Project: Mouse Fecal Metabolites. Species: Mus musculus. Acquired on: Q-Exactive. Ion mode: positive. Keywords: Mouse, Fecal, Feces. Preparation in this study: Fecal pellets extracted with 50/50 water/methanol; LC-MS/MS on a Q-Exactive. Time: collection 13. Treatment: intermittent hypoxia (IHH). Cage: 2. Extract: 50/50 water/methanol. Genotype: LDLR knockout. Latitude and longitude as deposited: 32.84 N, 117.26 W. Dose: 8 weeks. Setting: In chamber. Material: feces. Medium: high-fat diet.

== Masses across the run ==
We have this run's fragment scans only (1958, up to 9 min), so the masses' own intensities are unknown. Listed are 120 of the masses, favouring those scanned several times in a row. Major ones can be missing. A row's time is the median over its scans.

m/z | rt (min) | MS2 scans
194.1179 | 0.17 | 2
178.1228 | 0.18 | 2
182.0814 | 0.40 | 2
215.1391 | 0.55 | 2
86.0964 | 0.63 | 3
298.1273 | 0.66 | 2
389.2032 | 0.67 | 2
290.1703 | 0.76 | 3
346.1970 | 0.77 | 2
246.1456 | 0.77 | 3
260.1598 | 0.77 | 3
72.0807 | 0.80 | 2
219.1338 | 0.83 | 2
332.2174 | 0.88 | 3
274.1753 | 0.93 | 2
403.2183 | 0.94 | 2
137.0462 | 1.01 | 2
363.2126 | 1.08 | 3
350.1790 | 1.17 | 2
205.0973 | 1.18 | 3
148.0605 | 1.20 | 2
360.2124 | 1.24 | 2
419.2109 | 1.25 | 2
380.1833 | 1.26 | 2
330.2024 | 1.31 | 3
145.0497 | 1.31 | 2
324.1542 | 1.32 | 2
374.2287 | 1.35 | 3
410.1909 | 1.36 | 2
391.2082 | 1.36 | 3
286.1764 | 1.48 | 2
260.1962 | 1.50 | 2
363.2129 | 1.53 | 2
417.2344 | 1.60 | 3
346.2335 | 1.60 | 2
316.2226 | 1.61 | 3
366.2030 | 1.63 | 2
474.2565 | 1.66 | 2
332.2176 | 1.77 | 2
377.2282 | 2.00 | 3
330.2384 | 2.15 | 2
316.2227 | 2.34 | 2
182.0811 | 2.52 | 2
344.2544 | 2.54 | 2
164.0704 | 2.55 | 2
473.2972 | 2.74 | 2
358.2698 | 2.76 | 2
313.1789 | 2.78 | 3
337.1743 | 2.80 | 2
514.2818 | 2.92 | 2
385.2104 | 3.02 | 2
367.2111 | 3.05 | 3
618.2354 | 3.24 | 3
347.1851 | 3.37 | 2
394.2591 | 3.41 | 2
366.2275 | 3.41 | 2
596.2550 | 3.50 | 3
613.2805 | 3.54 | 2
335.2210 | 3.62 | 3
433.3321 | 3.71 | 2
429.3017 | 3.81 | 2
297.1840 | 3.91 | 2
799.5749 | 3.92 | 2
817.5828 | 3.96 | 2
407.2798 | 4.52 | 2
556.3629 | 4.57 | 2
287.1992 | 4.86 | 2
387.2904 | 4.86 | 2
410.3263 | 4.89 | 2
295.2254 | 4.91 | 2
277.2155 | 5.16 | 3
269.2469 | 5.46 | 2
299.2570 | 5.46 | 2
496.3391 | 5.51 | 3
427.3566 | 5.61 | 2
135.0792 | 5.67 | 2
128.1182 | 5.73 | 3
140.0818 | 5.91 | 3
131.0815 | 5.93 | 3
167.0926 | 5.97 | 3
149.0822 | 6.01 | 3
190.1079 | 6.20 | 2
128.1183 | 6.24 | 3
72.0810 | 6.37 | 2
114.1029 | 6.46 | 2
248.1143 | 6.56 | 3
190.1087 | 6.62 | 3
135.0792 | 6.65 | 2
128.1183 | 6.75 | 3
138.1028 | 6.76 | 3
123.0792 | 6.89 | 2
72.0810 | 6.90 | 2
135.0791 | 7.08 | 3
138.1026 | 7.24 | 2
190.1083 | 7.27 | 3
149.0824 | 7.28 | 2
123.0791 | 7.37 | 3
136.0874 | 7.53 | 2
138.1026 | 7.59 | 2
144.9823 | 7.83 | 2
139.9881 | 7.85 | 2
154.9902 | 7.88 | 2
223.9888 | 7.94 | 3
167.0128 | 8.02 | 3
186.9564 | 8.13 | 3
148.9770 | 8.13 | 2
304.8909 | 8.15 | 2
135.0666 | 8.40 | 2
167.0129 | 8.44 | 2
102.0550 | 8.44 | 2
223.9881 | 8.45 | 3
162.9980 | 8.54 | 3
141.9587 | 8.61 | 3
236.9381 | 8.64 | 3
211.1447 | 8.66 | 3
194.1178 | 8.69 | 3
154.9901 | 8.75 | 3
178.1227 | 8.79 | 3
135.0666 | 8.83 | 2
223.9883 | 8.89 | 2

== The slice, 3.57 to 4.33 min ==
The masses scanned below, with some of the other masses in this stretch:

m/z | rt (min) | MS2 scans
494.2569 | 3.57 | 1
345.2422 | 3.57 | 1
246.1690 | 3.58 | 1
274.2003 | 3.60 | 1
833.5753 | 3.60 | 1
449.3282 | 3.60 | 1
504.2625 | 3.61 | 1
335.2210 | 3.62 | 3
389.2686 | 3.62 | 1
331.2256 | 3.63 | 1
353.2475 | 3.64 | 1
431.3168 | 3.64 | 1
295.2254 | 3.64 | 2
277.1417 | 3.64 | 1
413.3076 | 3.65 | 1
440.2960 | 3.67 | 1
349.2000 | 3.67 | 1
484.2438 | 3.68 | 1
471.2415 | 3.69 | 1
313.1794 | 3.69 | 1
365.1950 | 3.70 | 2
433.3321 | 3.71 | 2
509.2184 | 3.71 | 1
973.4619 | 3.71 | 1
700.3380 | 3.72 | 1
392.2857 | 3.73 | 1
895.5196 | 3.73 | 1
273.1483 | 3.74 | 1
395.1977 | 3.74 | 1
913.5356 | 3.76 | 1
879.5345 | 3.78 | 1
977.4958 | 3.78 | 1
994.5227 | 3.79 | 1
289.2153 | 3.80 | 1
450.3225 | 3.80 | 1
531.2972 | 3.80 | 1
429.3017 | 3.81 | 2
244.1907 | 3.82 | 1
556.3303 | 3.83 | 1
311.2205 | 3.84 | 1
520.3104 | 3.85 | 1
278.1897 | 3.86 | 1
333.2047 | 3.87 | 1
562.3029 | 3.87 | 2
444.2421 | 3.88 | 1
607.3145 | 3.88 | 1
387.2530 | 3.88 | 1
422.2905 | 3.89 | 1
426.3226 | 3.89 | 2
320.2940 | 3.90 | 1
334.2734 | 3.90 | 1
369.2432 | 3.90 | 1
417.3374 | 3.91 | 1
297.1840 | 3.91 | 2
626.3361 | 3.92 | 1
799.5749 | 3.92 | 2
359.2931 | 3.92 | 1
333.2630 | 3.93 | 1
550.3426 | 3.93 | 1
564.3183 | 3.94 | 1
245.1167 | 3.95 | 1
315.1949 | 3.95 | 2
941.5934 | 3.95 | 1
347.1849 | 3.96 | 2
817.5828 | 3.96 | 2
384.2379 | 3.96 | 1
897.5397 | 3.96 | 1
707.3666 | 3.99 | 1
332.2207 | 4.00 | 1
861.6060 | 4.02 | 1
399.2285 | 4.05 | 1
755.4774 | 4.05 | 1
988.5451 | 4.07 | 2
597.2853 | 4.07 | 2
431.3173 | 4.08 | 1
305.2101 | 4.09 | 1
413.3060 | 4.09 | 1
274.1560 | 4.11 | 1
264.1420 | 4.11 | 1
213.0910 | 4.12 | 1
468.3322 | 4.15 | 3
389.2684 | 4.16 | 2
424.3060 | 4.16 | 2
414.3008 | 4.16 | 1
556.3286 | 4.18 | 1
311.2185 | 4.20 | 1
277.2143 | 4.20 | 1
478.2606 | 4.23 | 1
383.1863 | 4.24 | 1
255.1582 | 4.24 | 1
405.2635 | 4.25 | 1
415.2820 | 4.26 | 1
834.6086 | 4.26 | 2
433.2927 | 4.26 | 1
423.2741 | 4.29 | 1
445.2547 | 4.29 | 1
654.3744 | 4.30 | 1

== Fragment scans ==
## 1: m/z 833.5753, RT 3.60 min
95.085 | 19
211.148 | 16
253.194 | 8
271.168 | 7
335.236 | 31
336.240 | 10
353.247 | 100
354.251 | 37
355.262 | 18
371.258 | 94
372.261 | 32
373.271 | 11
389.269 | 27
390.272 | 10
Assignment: Small ions: 95.085 C7H11+. No formula scored well. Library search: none.

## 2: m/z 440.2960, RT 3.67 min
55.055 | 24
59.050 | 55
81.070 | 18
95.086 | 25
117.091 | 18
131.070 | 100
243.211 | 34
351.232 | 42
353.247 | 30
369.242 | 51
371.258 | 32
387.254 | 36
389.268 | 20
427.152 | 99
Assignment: Small ions: 95.086 C7H11+, 81.070 C6H9+, 59.050 C3H7O+, 55.055 C4H7+. No formula scored well. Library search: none.

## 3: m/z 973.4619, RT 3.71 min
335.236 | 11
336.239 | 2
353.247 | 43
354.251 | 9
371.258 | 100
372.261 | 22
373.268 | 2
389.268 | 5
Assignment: Ion formula C48H77O16S2+; adduct and structure open. Another ion of the same compound would help confirm this. Confidence 0.97.
Peaks:
- m/z 335.236 C24H31O+
- m/z 353.247 C24H33O2+
- m/z 371.258 C24H35O3+
- m/z 389.268 C24H37O4+

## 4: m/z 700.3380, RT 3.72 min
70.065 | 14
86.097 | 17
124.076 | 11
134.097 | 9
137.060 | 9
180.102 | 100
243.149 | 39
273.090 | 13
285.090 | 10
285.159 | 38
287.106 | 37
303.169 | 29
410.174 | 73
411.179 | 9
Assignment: Ion C35H50N5O8S+, likely [M+H]+ of C35H49N5O8S; structure open. Confidence 0.92.
Peaks:
- m/z 70.065 C4H8N+
- m/z 86.097 C5H12N+
- m/z 124.076 C7H10NO+
- m/z 134.097 C9H12N+
- m/z 137.060 C8H9O2+
- m/z 180.102 C10H14NO2+
- m/z 243.149 C15H19N2O+
- m/z 303.169 C17H23N2O3+
Ranked candidates for C35H49N5O8S [M+H]+:
- CCC1=C(C)C(Cc2[nH]c(Cc3[nH]c(CC4NC(=O)C(C)=C4CC)c(C)c3CCC(=O)O)c(CCC(=O)NCCS(=O)(=O)O)c2C)NC1=O (in silico), p=0.06
- CCC1=C(C)C(Cc2[nH]c(Cc3[nH]c(CC4NC(=O)C(C)=C4CC)c(C)c3CCC(=O)NCCS(=O)(=O)O)c(CCC(=O)O)c2C)NC1=O (in silico), p=0.05
- something else, p=0.89

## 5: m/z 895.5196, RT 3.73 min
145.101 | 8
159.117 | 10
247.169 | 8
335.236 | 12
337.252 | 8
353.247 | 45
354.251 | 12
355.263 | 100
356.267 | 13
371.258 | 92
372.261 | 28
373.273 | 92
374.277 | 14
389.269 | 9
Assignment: Small ions: 159.117 C12H15+, 145.101 C11H13+. No formula scored well. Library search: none.

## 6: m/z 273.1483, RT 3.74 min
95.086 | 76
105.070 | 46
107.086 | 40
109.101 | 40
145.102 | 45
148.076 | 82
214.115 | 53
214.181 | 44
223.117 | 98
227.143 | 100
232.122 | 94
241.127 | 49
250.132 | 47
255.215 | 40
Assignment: Mass differences fit CH2O2 to 227.143. Small ions: 145.102 C11H13+, 109.101 C8H13+, 107.086 C8H11+, 105.070 C8H9+, 95.086 C7H11+. No formula scored well. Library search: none.

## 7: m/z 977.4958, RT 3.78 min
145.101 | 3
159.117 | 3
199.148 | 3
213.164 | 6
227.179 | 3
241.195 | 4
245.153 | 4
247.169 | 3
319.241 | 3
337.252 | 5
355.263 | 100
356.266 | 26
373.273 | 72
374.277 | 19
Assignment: Ion formula C48H81O16S2+; adduct and structure open. Confidence 1.00. Class: Steroids and steroid derivatives.
Peaks:
- m/z 213.164 C16H21+
- m/z 337.252 C24H33O+
- m/z 355.263 C24H35O2+
- m/z 373.273 C24H37O3+
Ranked candidates for C24H40O8S [2M+H]+:
- Cholic acid 3-sulfate, CC(CCC(=O)O)C1CCC2C3C(O)CC4CC(OS(=O)(=O)O)CCC4(C)C3CC(O)C12C, p=0.13
- something else, p=0.87

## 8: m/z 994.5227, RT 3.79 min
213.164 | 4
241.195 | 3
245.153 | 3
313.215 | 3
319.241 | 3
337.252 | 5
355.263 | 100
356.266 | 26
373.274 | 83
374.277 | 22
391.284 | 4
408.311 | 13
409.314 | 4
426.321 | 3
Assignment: Ion formula C48H84NO16S2+; adduct and structure open. Another ion of the same compound would help confirm this. Confidence 0.91.
Peaks:
- m/z 213.164 C16H21+
- m/z 337.252 C24H33O+
- m/z 355.263 C24H35O2+
- m/z 373.274 C24H37O3+
- m/z 391.284 C24H39O4+
- m/z 408.311 C24H42NO4+

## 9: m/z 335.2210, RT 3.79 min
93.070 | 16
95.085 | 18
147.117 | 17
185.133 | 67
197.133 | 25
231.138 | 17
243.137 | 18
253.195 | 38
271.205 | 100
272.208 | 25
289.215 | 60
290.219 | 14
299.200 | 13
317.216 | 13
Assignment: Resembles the [M+H]+ spectrum of 7beta,18-Dihydroxykaurenolide (C=C1CC23CC1CCC2C1(C)CCCC2(CO)C(=O)OC(C21)C3O, m/z 333.2060); the precursor differs by +H2. That gives C20H30O4 ([M+H]+). Treat the relationship as a lead only.
Peaks:
- m/z 93.070 C7H9+
- m/z 95.085 C7H11+
- m/z 147.117 C11H15+
- m/z 185.133 C14H17+
- m/z 253.195 C19H25+
- m/z 271.205 C19H27O+ (CH2O2 + H2O lost)
- m/z 289.215 C19H29O2+ (CH2O2 lost)

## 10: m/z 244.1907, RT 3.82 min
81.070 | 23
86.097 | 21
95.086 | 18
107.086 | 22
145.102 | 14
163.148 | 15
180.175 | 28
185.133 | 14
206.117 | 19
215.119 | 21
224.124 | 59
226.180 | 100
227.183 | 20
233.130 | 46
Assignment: Ion C13H26NO3+, likely [M+H]+ of C13H25NO3; structure open. Confidence 0.95.
Peaks:
- m/z 81.070 C6H9+
- m/z 86.097 C5H12N+
- m/z 95.086 C7H11+
- m/z 107.086 C8H11+
- m/z 145.102 C11H13+
- m/z 163.148 C12H19+
- m/z 180.175 C12H22N+ (CH2O2 + H2O lost)
- m/z 226.180 C13H24NO2+ (H2O lost)
Ranked candidates for C13H25NO3 [M+H]+:
- 12-formamidododecanoic acid, O=CNCCCCCCCCCCCC(=O)O, p=0.11
- something else, p=0.89

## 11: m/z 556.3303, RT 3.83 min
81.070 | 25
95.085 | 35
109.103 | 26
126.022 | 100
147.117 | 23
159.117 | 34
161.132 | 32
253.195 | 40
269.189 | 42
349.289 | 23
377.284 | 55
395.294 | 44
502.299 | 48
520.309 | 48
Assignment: Ion C29H50NO7S+, likely [M+H]+ of C29H49NO7S; structure open. Confidence 0.85.
Peaks:
- m/z 81.070 C6H9+
- m/z 95.085 C7H11+
- m/z 109.103 C8H13+
- m/z 126.022 C2H8NO3S+
- m/z 147.117 C11H15+
- m/z 159.117 C12H15+
- m/z 161.132 C12H17+
- m/z 253.195 C19H25+
- m/z 269.189 C19H25O+
- m/z 349.289 C26H37+
- m/z 377.284 C27H37O+
- m/z 395.294 C27H39O2+
- m/z 502.299 C29H44NO4S+ (3 H2O lost)
- m/z 520.309 C29H46NO5S+ (2 H2O lost)

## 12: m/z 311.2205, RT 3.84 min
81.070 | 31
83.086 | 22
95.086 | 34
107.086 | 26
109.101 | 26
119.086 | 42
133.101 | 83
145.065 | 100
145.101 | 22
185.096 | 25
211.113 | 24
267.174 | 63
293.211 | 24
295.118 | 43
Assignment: Ion formula C18H31O4+; adduct and structure open. Confidence 0.98.
Peaks:
- m/z 81.070 C6H9+
- m/z 83.086 C6H11+
- m/z 95.086 C7H11+
- m/z 107.086 C8H11+
- m/z 109.101 C8H13+
- m/z 119.086 C9H11+
- m/z 133.101 C10H13+
- m/z 145.065 C10H9O+
- m/z 145.101 C11H13+
- m/z 293.211 C18H29O3+ (H2O lost)
Ranked candidates for C18H30O4 [M+H]+:
- Sterebin A, CC(=O)C=CC1C(C)(O)C(O)C(O)C2C(C)(C)CCCC21C, p=0.05
- 12-[(Z)-1-hydroxyhex-3-enoxy]dodeca-9,11-dienoic acid, CCC=CCC(O)OC=CC=CCCCCCCCC(=O)O, p=0.04
- something else, p=0.91

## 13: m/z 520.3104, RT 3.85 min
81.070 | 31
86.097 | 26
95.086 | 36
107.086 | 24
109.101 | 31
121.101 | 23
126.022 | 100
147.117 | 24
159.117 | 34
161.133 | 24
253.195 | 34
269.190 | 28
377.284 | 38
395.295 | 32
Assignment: Appears at about the same time as scan 11, and the two masses fit one molecule, C29H49NO7S, as [M+H]+ there and [M+H-2H2O]+ here. That would make the ion C29H46NO5S+.
Peaks:
- m/z 81.070 C6H9+
- m/z 95.086 C7H11+
- m/z 107.086 C8H11+
- m/z 109.101 C8H13+
- m/z 121.101 C9H13+
- m/z 126.022 C2H8NO3S+
- m/z 147.117 C11H15+
- m/z 159.117 C12H15+
- m/z 161.133 C12H17+
- m/z 269.190 C19H25O+
- m/z 377.284 C27H37O+

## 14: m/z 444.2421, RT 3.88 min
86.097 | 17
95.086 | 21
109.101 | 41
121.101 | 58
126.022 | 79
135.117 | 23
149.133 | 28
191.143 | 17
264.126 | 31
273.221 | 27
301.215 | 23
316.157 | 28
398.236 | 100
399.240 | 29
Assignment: Ion C22H38NO6S+, likely [M+H]+ of C22H37NO6S; structure open. Confidence 0.86.
Peaks:
- m/z 86.097 C5H12N+
- m/z 95.086 C7H11+
- m/z 109.101 C8H13+
- m/z 121.101 C9H13+
- m/z 126.022 C2H8NO3S+
- m/z 135.117 C10H15+
- m/z 149.133 C11H17+
- m/z 191.143 C13H19O+
- m/z 264.126 C11H22NO4S+
- m/z 273.221 C19H29O+
- m/z 301.215 C20H29O2+
- m/z 316.157 C15H26NO4S+
- m/z 398.236 C21H36NO4S+ (CH2O2 lost)

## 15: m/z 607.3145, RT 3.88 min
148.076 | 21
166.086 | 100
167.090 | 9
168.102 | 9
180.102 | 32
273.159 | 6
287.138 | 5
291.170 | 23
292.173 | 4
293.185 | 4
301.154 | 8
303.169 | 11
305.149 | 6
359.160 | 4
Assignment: Ion C33H43N4O7+, likely [M+H]+ of C33H42N4O7; structure open. Confidence 0.96.
Peaks:
- m/z 148.076 C9H10NO+
- m/z 166.086 C9H12NO2+
- m/z 168.102 C9H14NO2+
- m/z 180.102 C10H14NO2+
- m/z 273.159 C16H21N2O2+
- m/z 287.138 C16H19N2O3+
- m/z 291.170 C16H23N2O3+
- m/z 301.154 C17H21N2O3+
- m/z 303.169 C17H23N2O3+
- m/z 305.149 C16H21N2O4+
- m/z 359.160 C19H23N2O5+

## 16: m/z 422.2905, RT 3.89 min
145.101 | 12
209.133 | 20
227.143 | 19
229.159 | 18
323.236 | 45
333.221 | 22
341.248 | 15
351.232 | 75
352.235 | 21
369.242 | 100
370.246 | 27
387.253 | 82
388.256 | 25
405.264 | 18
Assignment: [M+NH4]+ of C24H36O5; a weak lead is 3a-7,12-diketo-cholanic-acid, CC(CCC(=O)O)C1CCC2C3C(=O)CC4CC(O)CCC4(C)C3CC(=O)C12C or something close to it. Confidence 0.66.
Peaks:
- m/z 145.101 C11H13+
- m/z 209.133 C16H17+
- m/z 227.143 C16H19O+
- m/z 229.159 C16H21O+
- m/z 323.236 C23H31O+
- m/z 333.221 C24H29O+
- m/z 341.248 C23H33O2+
- m/z 351.232 C24H31O2+
- m/z 369.242 C24H33O3+ (2 H2O + NH3 lost)
- m/z 387.253 C24H35O4+ (H2O + NH3 lost)
- m/z 405.264 C24H37O5+ (NH3 lost)
Ranked candidates for C24H36O5 [M+NH4]+:
- 3a-7,12-diketo-cholanic-acid, CC(CCC(=O)O)C1CCC2C3C(=O)CC4CC(O)CCC4(C)C3CC(=O)C12C, p=0.34
- 3alpha-Hydroxy-1,7-dioxo-5beta-cholan-24-oic Acid, CC(CCC(=O)O)C1CCC2C3C(=O)CC4CC(O)CC(=O)C4(C)C3CCC12C, p=0.05
- CC(CCC(=O)O)C1CCC2C3CC(=O)C4CC(=O)CCC4(C)C3CC(O)C12C, p=0.03
- something else, p=0.58

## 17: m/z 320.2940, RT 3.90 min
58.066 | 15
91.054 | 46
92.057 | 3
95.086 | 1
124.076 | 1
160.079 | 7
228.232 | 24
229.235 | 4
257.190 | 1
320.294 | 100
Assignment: Ion C21H38NO+, likely [M]+ of C21H38NO; structure open. Confidence 0.94. Class: Benzene and substituted derivatives.
Peaks:
- m/z 58.066 C3H8N+
- m/z 91.054 C7H7+
- m/z 228.232 C14H30NO+ (C7H8 lost)
- m/z 320.294 C21H38NO+ precursor
Ranked candidates for C21H38NO [M]+:
- benzyl-(12-hydroxydodecyl)-dimethylazanium, C[N+](C)(CCCCCCCCCCCCO)Cc1ccccc1, p=0.49
- benzyl-(11-hydroxydodecyl)-dimethylazanium, CC(O)CCCCCCCCCC[N+](C)(C)Cc1ccccc1, p=0.08
- benzyl-(2-hydroxydodecyl)-dimethylazanium, CCCCCCCCCCC(O)C[N+](C)(C)Cc1ccccc1, p=0.05
- something else, p=0.38

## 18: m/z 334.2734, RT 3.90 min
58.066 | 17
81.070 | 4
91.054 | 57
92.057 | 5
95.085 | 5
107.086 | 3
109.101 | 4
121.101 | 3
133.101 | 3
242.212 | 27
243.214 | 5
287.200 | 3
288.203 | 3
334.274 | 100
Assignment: Ion C21H36NO2+, likely [M]+ of C21H36NO2; structure open. Confidence 0.93.
Peaks:
- m/z 58.066 C3H8N+
- m/z 81.070 C6H9+
- m/z 91.054 C7H7+
- m/z 95.085 C7H11+
- m/z 107.086 C8H11+
- m/z 109.101 C8H13+
- m/z 121.101 C9H13+
- m/z 133.101 C10H13+
- m/z 242.212 C14H28NO2+ (C7H8 lost)
- m/z 334.274 C21H36NO2+ precursor
Ranked candidates for C21H36NO2 [M]+:
- C[N+](C)(CCCCCCCCCCCC(=O)O)Cc1ccccc1 (in silico), p=0.22
- something else, p=0.78

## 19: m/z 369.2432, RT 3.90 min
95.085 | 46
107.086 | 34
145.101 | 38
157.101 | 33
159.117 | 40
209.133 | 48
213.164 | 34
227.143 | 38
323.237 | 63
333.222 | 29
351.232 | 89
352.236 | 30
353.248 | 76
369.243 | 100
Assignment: Appears at about the same time as scan 16, and together they fit one molecule, C24H36O5, as [M+NH4]+ there and [M+H-2H2O]+ here. That would make the ion C24H33O3+.
Peaks:
- m/z 95.085 C7H11+
- m/z 107.086 C8H11+
- m/z 145.101 C11H13+
- m/z 157.101 C12H13+
- m/z 159.117 C12H15+
- m/z 209.133 C16H17+
- m/z 213.164 C16H21+
- m/z 227.143 C16H19O+
- m/z 323.237 C23H31O+ (CH2O2 lost)
- m/z 333.222 C24H29O+ (2 H2O lost)
- m/z 351.232 C24H31O2+ (H2O lost)
- m/z 369.243 C24H33O3+ precursor

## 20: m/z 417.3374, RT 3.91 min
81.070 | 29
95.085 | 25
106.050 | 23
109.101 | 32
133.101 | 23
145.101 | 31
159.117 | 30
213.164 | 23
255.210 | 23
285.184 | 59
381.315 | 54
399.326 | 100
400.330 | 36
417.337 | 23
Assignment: Ion formula C27H45O3+; adduct and structure open. Confidence 1.00. Class: Steroids and steroid derivatives.
Peaks:
- m/z 81.070 C6H9+
- m/z 95.085 C7H11+
- m/z 109.101 C8H13+
- m/z 133.101 C10H13+
- m/z 145.101 C11H13+
- m/z 159.117 C12H15+
- m/z 213.164 C16H21+
- m/z 255.210 C19H27+
- m/z 381.315 C27H41O+ (2 H2O lost)
- m/z 399.326 C27H43O2+ (H2O lost)
- m/z 417.337 C27H45O3+ precursor

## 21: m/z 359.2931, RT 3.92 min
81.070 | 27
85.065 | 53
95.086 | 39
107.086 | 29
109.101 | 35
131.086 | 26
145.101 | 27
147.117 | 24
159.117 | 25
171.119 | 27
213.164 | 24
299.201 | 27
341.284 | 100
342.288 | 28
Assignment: Formula only (level 4): ion C24H39O2+; adduct uncertain.
Peaks:
- m/z 81.070 C6H9+
- m/z 85.065 C5H9O+
- m/z 95.086 C7H11+
- m/z 107.086 C8H11+
- m/z 109.101 C8H13+
- m/z 131.086 C10H11+
- m/z 145.101 C11H13+
- m/z 147.117 C11H15+
- m/z 159.117 C12H15+
- m/z 213.164 C16H21+
- m/z 341.284 C24H37O+ (H2O lost)

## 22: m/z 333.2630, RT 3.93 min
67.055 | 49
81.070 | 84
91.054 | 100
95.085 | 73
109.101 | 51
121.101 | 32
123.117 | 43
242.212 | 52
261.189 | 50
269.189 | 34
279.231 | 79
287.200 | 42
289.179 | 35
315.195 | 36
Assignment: Ion C18H37O5+, likely [M+H]+ of C18H36O5; structure open. Confidence 0.95.
Peaks:
- m/z 67.055 C5H7+
- m/z 81.070 C6H9+
- m/z 91.054 C7H7+
- m/z 95.085 C7H11+
- m/z 109.101 C8H13+
- m/z 121.101 C9H13+
- m/z 123.117 C9H15+
- m/z 279.231 C18H31O2+ (3 H2O lost)

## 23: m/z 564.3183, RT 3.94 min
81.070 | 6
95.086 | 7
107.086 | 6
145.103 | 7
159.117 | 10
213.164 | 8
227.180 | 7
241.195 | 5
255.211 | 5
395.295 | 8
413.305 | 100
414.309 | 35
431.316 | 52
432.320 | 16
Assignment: Ion C27H50NO9S+, likely [M+NH4]+ of C27H46O9S; structure open. Confidence 0.98. Class: Steroids and steroid derivatives.
Peaks:
- m/z 81.070 C6H9+
- m/z 95.086 C7H11+
- m/z 107.086 C8H11+
- m/z 145.103 C8H17S+
- m/z 159.117 C12H15+
- m/z 213.164 C16H21+
- m/z 227.180 C17H23+
- m/z 241.195 C18H25+
- m/z 255.211 C19H27+
- m/z 395.295 C24H43O2S+
- m/z 413.305 C24H45O3S+
- m/z 431.316 C24H47O4S+

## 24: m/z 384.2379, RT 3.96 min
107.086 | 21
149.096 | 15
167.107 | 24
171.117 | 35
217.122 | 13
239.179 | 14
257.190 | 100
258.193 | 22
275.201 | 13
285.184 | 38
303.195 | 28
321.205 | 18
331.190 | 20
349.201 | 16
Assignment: Ion C20H34NO6+, likely [M+NH4]+ of C20H30O6; structure open. Confidence 0.90.
Peaks:
- m/z 107.086 C8H11+
- m/z 149.096 C10H13O+
- m/z 167.107 C10H15O2+
- m/z 171.117 C13H15+
- m/z 239.179 C18H23+
- m/z 257.190 C18H25O+
- m/z 275.201 C18H27O2+
- m/z 285.184 C19H25O2+
- m/z 303.195 C19H27O3+
- m/z 321.205 C19H29O4+ (CH5NO2 lost)
- m/z 331.190 C20H27O4+ (2 H2O + NH3 lost)
- m/z 349.201 C20H29O5+ (H2O + NH3 lost)

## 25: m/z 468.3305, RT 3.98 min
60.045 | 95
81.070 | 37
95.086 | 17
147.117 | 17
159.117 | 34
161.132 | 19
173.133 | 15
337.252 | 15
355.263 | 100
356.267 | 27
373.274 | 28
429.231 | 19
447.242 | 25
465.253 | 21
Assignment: Ion formula C26H46NO6+; adduct and structure open. Confidence 0.91. Class: Steroids and steroid derivatives.
Peaks:
- m/z 81.070 C6H9+
- m/z 95.086 C7H11+
- m/z 147.117 C11H15+
- m/z 159.117 C12H15+
- m/z 161.132 C12H17+
- m/z 173.133 C13H17+
- m/z 337.252 C24H33O+
- m/z 355.263 C24H35O2+
- m/z 373.274 C24H37O3+

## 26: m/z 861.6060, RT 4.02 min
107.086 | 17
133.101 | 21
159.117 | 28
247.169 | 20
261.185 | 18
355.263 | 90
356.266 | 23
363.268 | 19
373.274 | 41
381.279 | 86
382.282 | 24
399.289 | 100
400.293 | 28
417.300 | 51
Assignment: Small ions: 159.117 C12H15+, 133.101 C10H13+, 107.086 C8H11+. No formula scored well. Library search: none.

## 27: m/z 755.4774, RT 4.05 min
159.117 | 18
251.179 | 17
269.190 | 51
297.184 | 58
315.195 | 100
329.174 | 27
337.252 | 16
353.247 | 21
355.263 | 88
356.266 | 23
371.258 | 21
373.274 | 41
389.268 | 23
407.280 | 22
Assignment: Small ions: 159.117 C12H15+. No formula scored well. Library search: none.

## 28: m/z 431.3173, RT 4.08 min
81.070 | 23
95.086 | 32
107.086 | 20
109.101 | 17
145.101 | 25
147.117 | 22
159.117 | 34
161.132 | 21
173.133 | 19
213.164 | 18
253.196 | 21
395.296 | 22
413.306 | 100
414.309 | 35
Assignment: [M+H-2H2O]+ of C27H46O6; probably CC(CCCC(CO)C(=O)O)C1CCC2C3C(O)CC4CC(O)CCC4(C)C3CC(O)C12C or a near isomer. Confidence 0.89.
Peaks:
- m/z 81.070 C6H9+
- m/z 95.086 C7H11+
- m/z 107.086 C8H11+
- m/z 109.101 C8H13+
- m/z 145.101 C11H13+
- m/z 147.117 C11H15+
- m/z 159.117 C12H15+
- m/z 161.132 C12H17+
- m/z 173.133 C13H17+
- m/z 213.164 C16H21+
- m/z 253.196 C19H25+
- m/z 395.296 C27H39O2+ (2 H2O lost)
- m/z 413.306 C27H41O3+ (H2O lost)
Ranked candidates for C27H46O6 [M+H-2H2O]+:
- CC(CCCC(CO)C(=O)O)C1CCC2C3C(O)CC4CC(O)CCC4(C)C3CC(O)C12C, p=0.32
- CC(CCC(O)C(C)C(=O)O)C1CCC2C3C(O)CC4CC(O)CCC4(C)C3CC(O)C12C, p=0.07
- CC(CC(O)CC(C)C1CCC2C3C(O)CC4CC(O)CCC4(C)C3CC(O)C12C)C(=O)O, p=0.04
- something else, p=0.57

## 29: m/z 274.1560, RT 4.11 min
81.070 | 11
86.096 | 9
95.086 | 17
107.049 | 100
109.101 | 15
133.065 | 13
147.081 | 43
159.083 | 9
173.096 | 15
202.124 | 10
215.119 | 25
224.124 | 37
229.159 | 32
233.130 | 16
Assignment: Small ions: 109.101 C8H13+, 95.086 C7H11+, 86.096 C5H12N+, 81.070 C6H9+. No formula scored well. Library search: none.

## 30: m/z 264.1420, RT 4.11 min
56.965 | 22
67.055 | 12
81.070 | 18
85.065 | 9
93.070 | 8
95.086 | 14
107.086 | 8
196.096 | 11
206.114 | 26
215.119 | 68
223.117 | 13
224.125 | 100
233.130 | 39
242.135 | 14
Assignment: Small ions: 107.086 C8H11+, 95.086 C7H11+, 93.070 C7H9+, 81.070 C6H9+, 67.055 C5H7+. No formula scored well. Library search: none.

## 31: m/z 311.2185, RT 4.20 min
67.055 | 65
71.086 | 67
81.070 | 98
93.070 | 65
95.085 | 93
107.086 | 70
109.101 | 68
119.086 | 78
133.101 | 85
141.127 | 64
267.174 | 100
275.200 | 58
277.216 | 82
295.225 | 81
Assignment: Tentative composition C18H31O4+. A better scan would help confirm this. Confidence 0.86.
Peaks:
- m/z 67.055 C5H7+
- m/z 71.086 C5H11+
- m/z 81.070 C6H9+
- m/z 93.070 C7H9+
- m/z 95.085 C7H11+
- m/z 107.086 C8H11+
- m/z 109.101 C8H13+
- m/z 119.086 C9H11+
- m/z 133.101 C10H13+
- m/z 141.127 C9H17O+
- m/z 275.200 C18H27O2+ (2 H2O lost)

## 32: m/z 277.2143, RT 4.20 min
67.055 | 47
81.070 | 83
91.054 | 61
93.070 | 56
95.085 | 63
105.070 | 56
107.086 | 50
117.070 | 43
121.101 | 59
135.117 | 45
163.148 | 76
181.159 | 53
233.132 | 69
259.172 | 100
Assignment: Small ions: 163.148 C12H19+, 135.117 C10H15+, 121.101 C9H13+, 117.070 C9H9+, 107.086 C8H11+, 105.070 C8H9+, 95.085 C7H11+, 93.070 C7H9+, 91.054 C7H7+, 81.070 C6H9+, 67.055 C5H7+. No formula scored well. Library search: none.

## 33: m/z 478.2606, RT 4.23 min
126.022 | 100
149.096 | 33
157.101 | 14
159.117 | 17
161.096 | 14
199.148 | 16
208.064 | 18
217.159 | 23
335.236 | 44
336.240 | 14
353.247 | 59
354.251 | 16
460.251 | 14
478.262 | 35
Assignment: Ion formula C26H40NO5S+; adduct and structure open. Confidence 0.99.
Peaks:
- m/z 126.022 C2H8NO3S+
- m/z 149.096 C10H13O+
- m/z 157.101 C12H13+
- m/z 159.117 C12H15+
- m/z 161.096 C11H13O+
- m/z 199.148 C15H19+
- m/z 208.064 C7H14NO4S+
- m/z 217.159 C15H21O+
- m/z 335.236 C24H31O+
- m/z 353.247 C24H33O2+
- m/z 460.251 C26H38NO4S+ (H2O lost)
- m/z 478.262 C26H40NO5S+ precursor
Ranked candidates:
- CC(CCC(=O)NCCS(=O)(=O)O)C1CCC2C3C=CC4CC(=O)CCC4(C)C3CC(O)C12C as [M+H-H2O]+ (in silico), p=0.07
- CC(CCC(=O)NCCS(=O)(=O)O)C1CCC2=C3CCC4CC(=O)CCC4(C)C3C=CC21C as [M+H]+ (in silico), p=0.04
- something else, p=0.89

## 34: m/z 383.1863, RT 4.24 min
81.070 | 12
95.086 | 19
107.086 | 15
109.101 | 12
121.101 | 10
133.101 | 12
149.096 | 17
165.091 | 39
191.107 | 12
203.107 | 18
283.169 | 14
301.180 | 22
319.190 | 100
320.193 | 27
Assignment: Small ions: 133.101 C10H13+, 121.101 C9H13+, 109.101 C8H13+, 107.086 C8H11+, 95.086 C7H11+, 81.070 C6H9+. Tentative formulas, best first: C23H27O5+, score 0.44. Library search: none.

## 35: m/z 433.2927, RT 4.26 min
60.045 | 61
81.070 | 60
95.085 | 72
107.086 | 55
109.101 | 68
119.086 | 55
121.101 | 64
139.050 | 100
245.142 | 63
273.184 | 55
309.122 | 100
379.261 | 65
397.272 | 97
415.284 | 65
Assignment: Ion formula C26H41O5+; adduct and structure open. Another ion of the same compound would help confirm this. Confidence 0.92.
Peaks:
- m/z 81.070 C6H9+
- m/z 95.085 C7H11+
- m/z 107.086 C8H11+
- m/z 109.101 C8H13+
- m/z 119.086 C9H11+
- m/z 121.101 C9H13+
- m/z 273.184 C18H25O2+
- m/z 379.261 C26H35O2+ (3 H2O lost)
- m/z 397.272 C26H37O3+ (2 H2O lost)
- m/z 415.284 C26H39O4+ (H2O lost)

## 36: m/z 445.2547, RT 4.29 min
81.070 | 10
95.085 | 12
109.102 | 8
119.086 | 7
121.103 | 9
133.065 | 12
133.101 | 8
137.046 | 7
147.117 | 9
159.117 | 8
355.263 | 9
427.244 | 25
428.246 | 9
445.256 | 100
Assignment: Ion C24H38NaO6+, likely [M+Na]+ of C24H38O6; structure open. Another ion of the same compound would help confirm this. Confidence 0.89.
Peaks:
- m/z 81.070 C6H9+
- m/z 95.085 C7H11+
- m/z 109.102 C8H13+
- m/z 119.086 C9H11+
- m/z 133.065 C9H9O+
- m/z 133.101 C10H13+
- m/z 147.117 C11H15+
- m/z 159.117 C12H15+
- m/z 427.244 C24H36NaO5+ (H2O lost)
- m/z 445.256 C24H38NaO6+ precursor

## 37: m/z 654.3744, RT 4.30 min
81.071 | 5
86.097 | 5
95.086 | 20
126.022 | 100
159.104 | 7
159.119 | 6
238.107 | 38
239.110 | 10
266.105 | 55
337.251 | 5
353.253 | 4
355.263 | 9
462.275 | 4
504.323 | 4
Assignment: Small ions: 95.086 C7H11+, 86.097 C5H12N+. No formula scored well. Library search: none.

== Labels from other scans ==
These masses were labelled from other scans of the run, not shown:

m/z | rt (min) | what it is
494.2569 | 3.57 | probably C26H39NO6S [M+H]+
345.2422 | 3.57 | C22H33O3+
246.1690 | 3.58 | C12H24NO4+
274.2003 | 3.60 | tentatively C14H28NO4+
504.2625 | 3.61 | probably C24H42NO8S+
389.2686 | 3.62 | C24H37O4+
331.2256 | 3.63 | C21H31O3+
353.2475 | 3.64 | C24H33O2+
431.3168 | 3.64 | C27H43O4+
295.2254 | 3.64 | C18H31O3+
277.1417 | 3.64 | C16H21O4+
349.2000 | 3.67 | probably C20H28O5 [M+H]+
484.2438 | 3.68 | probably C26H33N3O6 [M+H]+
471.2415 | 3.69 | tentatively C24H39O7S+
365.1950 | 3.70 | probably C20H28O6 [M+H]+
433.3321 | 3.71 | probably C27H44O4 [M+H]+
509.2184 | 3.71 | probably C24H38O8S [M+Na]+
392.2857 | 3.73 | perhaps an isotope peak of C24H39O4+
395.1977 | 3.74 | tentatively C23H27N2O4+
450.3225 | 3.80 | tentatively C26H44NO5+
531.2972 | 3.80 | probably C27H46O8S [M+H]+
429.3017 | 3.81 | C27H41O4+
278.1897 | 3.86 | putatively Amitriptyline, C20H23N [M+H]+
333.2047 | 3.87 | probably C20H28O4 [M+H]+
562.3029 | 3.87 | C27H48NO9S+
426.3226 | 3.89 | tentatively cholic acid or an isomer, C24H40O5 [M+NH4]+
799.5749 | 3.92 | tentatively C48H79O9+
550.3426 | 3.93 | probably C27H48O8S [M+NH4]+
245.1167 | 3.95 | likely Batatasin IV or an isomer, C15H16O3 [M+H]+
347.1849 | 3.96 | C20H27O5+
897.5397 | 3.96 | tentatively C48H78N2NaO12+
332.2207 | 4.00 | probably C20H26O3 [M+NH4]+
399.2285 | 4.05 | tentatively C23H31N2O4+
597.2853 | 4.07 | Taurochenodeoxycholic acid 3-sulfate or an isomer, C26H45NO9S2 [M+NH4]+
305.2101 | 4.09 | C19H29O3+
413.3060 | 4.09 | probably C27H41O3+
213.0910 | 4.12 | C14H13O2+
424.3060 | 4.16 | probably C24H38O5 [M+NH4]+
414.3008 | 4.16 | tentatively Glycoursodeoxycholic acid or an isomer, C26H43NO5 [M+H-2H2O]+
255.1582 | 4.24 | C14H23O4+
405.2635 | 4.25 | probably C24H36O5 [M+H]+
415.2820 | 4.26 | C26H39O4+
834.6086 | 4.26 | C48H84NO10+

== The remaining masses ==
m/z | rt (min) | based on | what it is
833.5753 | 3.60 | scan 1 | unknown
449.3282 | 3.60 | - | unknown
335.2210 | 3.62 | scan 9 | probably C20H30O4 [M+H]+
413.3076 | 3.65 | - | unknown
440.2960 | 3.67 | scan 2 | unknown
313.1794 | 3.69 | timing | probably [M+H-2H2O]+ of the molecule that gives 349.2000 (C20H28O5)
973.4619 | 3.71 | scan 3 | probably C48H77O16S2+
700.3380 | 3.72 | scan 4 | probably C35H49N5O8S [M+H]+
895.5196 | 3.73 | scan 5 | unknown
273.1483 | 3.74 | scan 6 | unknown
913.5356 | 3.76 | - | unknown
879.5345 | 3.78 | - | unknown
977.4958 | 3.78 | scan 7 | C48H81O16S2+
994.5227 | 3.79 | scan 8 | probably C48H84NO16S2+
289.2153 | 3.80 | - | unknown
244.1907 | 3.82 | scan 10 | probably C13H25NO3 [M+H]+
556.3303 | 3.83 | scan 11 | probably C29H49NO7S [M+H]+
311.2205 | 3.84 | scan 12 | C18H31O4+
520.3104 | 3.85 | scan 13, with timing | probably [M+H-2H2O]+ of the molecule that gives 556.3303 (C29H49NO7S)
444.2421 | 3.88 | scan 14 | probably C22H37NO6S [M+H]+
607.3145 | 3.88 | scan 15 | probably C33H42N4O7 [M+H]+
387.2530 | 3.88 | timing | probably [M+H-H2O]+ of the molecule that gives 422.2905 (tentatively 3a-7,12-diketo-cholanic-acid or an isomer)
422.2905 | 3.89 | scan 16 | tentatively 3a-7,12-diketo-cholanic-acid or an isomer, C24H36O5 [M+NH4]+
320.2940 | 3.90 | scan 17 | probably C21H38NO [M]+
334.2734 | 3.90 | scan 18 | probably C21H36NO2 [M]+
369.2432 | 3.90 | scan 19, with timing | probably [M+H-2H2O]+ of the molecule that gives 422.2905 (tentatively 3a-7,12-diketo-cholanic-acid or an isomer)
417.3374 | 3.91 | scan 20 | C27H45O3+
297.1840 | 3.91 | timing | probably [M+H-2H2O]+ of the molecule that gives 333.2047 (C20H28O4)
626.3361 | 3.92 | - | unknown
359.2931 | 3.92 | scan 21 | C24H39O2+
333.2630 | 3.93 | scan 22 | probably C18H36O5 [M+H]+
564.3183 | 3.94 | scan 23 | probably C27H46O9S [M+NH4]+
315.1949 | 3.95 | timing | probably [M+H-H2O]+ of the molecule that gives 333.2047 (C20H28O4)
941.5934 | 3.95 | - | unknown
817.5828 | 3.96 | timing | probably [2M+H]+ of the molecule that gives 426.3226 (tentatively cholic acid or an isomer)
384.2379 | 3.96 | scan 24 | probably C20H30O6 [M+NH4]+
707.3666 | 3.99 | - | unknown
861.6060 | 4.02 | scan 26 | unknown
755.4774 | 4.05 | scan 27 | unknown
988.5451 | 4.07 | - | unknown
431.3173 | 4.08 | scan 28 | likely CC(CCCC(CO)C(=O)O)C1CCC2C3C(O)CC4CC(O)CCC4(C)C3CC(O)C12C or an isomer, C27H46O6 [M+H-2H2O]+
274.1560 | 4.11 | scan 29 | unknown
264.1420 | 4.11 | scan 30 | unknown
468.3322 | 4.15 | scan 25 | C26H46NO6+
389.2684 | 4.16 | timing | probably [M+H-H2O]+ of the molecule that gives 424.3060 (C24H38O5)
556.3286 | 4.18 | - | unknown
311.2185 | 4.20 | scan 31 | tentatively C18H31O4+
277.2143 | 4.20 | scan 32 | unknown
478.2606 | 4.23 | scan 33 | C26H40NO5S+
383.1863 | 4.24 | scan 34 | unknown
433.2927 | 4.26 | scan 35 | probably C26H41O5+
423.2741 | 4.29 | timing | probably [M+H]+ of the molecule that gives 445.2547 (C24H38O6)
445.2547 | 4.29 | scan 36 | probably C24H38O6 [M+Na]+
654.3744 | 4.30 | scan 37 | unknown

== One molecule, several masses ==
- At 3.67 min, 2 masses probably come from one molecule, C20H28O5: 349.2000 [M+H]+ and 313.1794 [M+H-2H2O]+.
- At 3.83 min, 2 masses probably come from one molecule, C29H49NO7S: 556.3303 [M+H]+ and 520.3104 [M+H-2H2O]+.
- At 3.87 min, 3 masses probably come from one molecule, C20H28O4: 333.2047 [M+H]+, 315.1949 [M+H-H2O]+ and 297.1840 [M+H-2H2O]+.
- At 3.89 min, 3 masses probably come from one molecule, tentatively 3a-7,12-diketo-cholanic-acid or an isomer (C24H36O5): 422.2905 [M+NH4]+, 387.2530 [M+H-H2O]+ and 369.2432 [M+H-2H2O]+.
- At 3.89 min, 2 masses probably come from one molecule, tentatively cholic acid or an isomer (C24H40O5): 426.3226 [M+NH4]+ and 817.5828 [2M+H]+.
- At 4.16 min, 2 masses probably come from one molecule, C24H38O5: 424.3060 [M+NH4]+ and 389.2684 [M+H-H2O]+.
- At 4.29 min, 2 masses probably come from one molecule, C24H38O6: 445.2547 [M+Na]+ and 423.2741 [M+H]+.